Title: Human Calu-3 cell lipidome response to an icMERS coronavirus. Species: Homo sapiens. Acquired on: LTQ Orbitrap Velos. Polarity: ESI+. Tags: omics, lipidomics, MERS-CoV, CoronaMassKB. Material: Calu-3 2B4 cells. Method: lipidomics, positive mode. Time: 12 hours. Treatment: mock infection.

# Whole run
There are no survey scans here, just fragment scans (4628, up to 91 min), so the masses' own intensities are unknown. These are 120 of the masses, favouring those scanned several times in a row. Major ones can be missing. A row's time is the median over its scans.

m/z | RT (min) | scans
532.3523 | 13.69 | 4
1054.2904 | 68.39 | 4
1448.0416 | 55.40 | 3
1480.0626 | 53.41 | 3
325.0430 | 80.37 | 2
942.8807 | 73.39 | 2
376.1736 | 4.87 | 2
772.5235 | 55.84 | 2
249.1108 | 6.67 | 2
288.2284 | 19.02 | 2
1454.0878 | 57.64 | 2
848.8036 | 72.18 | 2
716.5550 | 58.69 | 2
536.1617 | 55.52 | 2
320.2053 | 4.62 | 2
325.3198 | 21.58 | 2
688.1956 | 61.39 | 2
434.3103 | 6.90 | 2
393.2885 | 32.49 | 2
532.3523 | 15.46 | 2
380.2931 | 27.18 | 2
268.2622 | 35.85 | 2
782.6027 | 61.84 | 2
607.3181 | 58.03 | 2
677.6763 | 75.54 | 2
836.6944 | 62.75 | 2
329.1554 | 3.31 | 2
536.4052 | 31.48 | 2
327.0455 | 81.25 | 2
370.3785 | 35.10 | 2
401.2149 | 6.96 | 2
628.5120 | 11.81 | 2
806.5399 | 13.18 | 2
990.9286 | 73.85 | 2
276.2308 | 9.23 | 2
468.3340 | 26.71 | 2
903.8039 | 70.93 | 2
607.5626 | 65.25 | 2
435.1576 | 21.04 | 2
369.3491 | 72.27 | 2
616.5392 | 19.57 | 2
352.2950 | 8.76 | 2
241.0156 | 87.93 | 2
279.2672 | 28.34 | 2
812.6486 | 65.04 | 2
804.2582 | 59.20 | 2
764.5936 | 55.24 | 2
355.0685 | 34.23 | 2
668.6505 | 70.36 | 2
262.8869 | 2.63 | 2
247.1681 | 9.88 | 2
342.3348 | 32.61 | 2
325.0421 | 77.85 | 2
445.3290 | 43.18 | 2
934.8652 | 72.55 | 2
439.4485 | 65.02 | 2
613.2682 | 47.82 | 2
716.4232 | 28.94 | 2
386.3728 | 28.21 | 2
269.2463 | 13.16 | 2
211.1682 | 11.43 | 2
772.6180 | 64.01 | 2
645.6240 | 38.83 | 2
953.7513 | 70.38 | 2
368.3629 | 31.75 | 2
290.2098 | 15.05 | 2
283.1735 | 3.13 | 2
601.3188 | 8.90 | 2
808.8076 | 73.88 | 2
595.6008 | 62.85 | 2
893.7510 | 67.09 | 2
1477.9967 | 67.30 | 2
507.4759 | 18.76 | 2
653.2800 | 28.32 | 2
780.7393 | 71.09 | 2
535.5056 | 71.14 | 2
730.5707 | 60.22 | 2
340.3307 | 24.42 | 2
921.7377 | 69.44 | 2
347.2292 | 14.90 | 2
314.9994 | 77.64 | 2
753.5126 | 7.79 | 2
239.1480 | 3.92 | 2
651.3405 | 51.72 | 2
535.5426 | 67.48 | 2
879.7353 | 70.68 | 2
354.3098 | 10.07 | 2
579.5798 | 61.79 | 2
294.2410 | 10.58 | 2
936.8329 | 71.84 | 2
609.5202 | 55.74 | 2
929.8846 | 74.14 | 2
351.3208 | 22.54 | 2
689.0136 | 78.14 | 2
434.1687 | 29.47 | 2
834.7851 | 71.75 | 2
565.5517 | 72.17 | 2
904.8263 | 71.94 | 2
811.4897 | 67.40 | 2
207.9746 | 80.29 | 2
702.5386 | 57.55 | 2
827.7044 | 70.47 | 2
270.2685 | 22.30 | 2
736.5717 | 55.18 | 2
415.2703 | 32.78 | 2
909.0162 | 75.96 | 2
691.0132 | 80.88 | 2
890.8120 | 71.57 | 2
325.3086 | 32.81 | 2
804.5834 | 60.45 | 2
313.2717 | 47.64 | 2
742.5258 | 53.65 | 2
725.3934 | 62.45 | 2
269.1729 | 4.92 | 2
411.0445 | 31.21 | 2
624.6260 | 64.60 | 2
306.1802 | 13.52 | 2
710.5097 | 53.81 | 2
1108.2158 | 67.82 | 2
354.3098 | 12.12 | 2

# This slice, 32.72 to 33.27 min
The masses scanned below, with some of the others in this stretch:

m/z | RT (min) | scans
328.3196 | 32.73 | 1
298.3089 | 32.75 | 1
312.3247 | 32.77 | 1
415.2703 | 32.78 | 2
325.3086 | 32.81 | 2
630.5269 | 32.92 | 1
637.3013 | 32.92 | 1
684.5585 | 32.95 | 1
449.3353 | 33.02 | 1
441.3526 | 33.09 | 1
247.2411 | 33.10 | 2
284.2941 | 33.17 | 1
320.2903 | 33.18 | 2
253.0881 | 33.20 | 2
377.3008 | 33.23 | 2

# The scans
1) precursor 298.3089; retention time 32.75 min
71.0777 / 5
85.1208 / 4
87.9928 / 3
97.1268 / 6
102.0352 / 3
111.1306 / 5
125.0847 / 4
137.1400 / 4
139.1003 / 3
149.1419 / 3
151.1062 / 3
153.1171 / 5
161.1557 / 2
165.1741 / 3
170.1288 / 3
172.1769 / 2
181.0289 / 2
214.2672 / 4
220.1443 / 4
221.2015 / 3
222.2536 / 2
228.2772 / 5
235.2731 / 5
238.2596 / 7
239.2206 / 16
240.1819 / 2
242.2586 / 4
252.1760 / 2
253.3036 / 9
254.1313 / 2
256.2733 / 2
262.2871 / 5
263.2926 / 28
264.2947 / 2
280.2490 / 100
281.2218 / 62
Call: Best ion formula, uncertain: C19H40NO+.

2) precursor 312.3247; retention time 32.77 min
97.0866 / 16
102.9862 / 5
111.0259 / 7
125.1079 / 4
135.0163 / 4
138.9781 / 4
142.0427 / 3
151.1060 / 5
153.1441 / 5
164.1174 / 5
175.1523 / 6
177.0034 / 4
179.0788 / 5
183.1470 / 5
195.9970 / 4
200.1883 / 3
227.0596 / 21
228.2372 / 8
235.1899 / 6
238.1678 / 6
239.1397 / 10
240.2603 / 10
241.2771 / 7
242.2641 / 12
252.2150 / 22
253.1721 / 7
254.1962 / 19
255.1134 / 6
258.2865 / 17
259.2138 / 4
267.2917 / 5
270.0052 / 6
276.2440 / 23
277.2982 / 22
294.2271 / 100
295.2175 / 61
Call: Best ion formula, uncertain: C20H42NO+. This scan alone may not settle the call.

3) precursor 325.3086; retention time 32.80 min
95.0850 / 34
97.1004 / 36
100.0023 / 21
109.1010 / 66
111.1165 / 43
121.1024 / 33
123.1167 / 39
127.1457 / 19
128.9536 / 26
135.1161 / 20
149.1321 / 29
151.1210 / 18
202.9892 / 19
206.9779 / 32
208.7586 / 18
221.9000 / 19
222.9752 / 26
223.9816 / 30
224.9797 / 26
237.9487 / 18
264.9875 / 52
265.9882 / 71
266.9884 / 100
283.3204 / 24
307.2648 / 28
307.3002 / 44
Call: C21H41O2+; most likely C21H40O2 as [M+H]+. No structure assigned.

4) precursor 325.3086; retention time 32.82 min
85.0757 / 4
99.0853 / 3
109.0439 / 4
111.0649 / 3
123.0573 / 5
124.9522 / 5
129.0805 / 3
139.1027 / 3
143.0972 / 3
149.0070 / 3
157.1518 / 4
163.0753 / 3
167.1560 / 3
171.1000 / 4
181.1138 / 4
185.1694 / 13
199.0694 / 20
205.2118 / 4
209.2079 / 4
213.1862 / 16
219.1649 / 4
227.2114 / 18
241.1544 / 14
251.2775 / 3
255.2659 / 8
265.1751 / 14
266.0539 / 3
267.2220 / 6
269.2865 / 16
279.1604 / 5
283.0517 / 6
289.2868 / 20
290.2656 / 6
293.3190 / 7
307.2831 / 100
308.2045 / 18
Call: Best ion formula, uncertain: C21H41O2+. This scan alone may not settle the call. Some main peaks are unassigned, so the spectrum may be mixed.

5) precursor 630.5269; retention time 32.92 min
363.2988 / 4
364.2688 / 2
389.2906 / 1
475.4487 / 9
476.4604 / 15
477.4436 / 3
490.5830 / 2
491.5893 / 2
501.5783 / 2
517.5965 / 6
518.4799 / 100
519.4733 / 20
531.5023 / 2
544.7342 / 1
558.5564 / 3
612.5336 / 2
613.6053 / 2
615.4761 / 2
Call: Likely inorganic or metal-containing ion. This scan alone may not settle the call.

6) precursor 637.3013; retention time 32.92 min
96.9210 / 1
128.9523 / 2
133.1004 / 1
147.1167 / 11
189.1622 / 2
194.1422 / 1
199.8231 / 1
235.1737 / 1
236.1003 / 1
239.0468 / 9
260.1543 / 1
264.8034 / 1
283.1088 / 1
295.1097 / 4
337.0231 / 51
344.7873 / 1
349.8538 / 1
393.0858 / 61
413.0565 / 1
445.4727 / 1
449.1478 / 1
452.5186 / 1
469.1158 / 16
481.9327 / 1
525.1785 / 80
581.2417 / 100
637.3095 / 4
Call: Best ion formula, uncertain: C33H51O8P2+.
Peak assignments: m/z 147.1167 C11H15+; m/z 239.0468 C11H12O4P+; m/z 337.0231 C11H15O8P2+; m/z 393.0858 C15H23O8P2+; m/z 469.1158 C21H27O8P2+; m/z 525.1785 C25H35O8P2+; m/z 581.2417 C29H43O8P2+ loss of C4H8; m/z 637.3095 C33H51O8P2+ (precursor)
Ranked candidates for C33H50O8P2 [M+H]+: CC(C)(C)c1ccc(OP2(=O)OCC3(CO2)COP(=O)(Oc2ccc(C(C)(C)C)cc2C(C)(C)C)OC3)c(C(C)(C)C)c1: 28%; something else: 72%

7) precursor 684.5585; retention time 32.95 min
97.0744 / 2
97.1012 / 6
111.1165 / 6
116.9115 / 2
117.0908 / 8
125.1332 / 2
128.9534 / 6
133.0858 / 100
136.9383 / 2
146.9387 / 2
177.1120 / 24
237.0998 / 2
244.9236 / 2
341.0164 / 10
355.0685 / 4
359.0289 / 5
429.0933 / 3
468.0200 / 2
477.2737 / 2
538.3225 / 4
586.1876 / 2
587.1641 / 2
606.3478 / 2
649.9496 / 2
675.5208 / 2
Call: [M+NH4]+ of C36H74O10; a weak lead is CCCCCCCCCCCCCCCCCCOCCOCCOCCOCCOCCOCCOCCOCCOCCO or something close to it. Likely class: Organooxygen compounds.
Peak assignments: m/z 97.1012 C7H13+; m/z 111.1165 C8H15+; m/z 117.0908 C6H13O2+

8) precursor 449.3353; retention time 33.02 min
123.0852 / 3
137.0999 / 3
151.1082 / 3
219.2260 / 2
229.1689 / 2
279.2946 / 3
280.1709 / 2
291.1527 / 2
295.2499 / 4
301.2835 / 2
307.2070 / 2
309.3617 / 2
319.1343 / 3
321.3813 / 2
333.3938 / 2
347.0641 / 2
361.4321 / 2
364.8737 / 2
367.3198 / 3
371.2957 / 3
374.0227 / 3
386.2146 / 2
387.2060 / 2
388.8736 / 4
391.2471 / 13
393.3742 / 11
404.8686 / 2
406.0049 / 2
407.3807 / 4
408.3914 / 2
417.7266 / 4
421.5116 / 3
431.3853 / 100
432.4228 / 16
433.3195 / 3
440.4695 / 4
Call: Best ion formula, uncertain: C26H45N2O4+. This scan alone may not settle the call. Some main peaks are unassigned, so the spectrum may be mixed.

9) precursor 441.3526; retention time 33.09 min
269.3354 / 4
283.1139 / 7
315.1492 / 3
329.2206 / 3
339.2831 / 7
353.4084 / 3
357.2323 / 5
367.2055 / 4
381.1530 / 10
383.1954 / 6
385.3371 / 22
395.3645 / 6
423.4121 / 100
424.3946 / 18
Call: Best ion formula, uncertain: C24H50NaO5+. This ion alone may not settle the call.

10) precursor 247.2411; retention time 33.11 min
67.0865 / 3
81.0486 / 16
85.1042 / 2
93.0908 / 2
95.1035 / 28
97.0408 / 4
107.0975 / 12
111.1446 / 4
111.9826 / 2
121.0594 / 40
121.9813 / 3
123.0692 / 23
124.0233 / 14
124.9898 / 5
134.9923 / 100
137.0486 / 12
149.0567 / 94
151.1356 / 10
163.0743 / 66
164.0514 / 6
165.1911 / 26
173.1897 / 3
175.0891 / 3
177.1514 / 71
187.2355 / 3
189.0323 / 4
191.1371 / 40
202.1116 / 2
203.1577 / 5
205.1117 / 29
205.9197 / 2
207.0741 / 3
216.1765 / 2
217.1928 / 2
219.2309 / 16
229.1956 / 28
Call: Composition C18H31+; not identified further. This scan alone may not settle the call. Some main peaks are unassigned, so the spectrum may be mixed.

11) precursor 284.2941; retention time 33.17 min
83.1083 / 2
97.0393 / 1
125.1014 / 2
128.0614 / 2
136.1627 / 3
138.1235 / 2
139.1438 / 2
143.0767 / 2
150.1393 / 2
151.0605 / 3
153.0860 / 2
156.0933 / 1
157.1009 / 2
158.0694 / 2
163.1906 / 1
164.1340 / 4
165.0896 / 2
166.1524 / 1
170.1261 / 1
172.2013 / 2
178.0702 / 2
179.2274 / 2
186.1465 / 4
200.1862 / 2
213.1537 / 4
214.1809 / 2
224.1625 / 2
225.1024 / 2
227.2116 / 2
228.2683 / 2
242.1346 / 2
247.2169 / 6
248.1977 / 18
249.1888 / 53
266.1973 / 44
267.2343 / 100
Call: Best ion formula, uncertain: C18H38NO+. This scan alone may not settle the call. Some main peaks are unassigned, so the spectrum may be mixed.

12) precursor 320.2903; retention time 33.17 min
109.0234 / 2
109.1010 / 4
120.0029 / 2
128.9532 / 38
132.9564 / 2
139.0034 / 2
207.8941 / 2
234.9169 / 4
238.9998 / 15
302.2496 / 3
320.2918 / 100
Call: Best ion formula, uncertain: C19H39NNaO+. This ion alone may not settle the call.

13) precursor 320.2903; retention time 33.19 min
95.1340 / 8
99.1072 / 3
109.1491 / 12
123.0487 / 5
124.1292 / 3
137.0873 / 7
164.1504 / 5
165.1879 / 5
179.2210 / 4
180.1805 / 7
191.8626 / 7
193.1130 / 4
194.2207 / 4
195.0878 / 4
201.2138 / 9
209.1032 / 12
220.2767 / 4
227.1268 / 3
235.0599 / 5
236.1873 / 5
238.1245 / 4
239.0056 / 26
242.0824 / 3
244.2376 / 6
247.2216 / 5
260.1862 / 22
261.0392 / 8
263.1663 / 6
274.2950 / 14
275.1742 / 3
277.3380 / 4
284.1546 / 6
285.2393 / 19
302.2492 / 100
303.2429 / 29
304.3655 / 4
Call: Best ion formula, uncertain: C19H39NNaO+. This ion alone may not settle the call. Some main peaks are unassigned, so the spectrum may be mixed.

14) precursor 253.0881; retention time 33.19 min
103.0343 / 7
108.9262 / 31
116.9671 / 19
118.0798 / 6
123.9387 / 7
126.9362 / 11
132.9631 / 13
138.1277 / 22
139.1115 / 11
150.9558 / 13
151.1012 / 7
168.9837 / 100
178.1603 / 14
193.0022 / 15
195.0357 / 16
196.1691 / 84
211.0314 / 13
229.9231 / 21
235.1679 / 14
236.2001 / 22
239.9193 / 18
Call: By mass alone: 139.1115 C9H15O+.

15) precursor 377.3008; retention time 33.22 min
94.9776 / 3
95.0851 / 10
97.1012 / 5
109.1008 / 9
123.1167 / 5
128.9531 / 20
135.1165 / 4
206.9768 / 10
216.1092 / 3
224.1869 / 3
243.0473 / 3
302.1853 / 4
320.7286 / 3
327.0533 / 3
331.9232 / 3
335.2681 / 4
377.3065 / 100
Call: By mass alone: 135.1165 C10H15+, 123.1167 C9H15+, 109.1008 C8H13+, 97.1012 C7H13+, 95.0851 C7H11+.

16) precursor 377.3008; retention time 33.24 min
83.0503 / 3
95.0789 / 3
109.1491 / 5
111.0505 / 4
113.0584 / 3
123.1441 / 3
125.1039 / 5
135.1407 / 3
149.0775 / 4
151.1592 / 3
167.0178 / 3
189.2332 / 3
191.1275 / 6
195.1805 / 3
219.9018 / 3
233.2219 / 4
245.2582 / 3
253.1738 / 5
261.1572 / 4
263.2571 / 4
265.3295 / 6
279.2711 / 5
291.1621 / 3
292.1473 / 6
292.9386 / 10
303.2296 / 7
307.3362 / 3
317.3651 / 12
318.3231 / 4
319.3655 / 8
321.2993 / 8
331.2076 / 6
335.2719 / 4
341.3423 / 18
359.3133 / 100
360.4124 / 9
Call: Best ion formula, uncertain: C20H37N6O+. This scan alone may not settle the call. Some main peaks are unassigned, so the spectrum may be mixed.

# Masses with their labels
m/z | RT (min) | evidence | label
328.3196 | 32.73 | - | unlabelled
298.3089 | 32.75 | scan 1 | tentatively C19H40NO+
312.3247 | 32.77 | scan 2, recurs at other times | tentatively C20H42NO+ (perhaps background, or a peak's tail)
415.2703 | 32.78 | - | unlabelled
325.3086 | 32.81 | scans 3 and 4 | probably C21H40O2 [M+H]+
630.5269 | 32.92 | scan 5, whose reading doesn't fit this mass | unlabelled
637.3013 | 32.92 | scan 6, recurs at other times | tentatively C33H51O8P2+ (perhaps background, or a peak's tail)
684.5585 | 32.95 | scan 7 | tentatively CCCCCCCCCCCCCCCCCCOCCOCCOCCOCCOCCOCCOCCOCCOCCO or an isomer, C36H74O10 [M+NH4]+, usually a lab contaminant
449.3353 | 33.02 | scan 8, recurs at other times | tentatively C26H45N2O4+ (the spectrum may be mixed) (perhaps background, or a peak's tail)
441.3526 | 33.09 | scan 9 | tentatively C24H50NaO5+
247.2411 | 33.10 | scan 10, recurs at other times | probably C18H31+ (the spectrum may be mixed) (perhaps background, or a peak's tail)
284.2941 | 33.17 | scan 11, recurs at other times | tentatively C18H38NO+ (the spectrum may be mixed) (perhaps background, or a peak's tail)
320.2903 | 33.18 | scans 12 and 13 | tentatively C19H39NNaO+
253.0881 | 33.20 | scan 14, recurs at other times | unlabelled (perhaps background, or a peak's tail)
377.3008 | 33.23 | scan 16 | tentatively C20H37N6O+ (the spectrum may be mixed)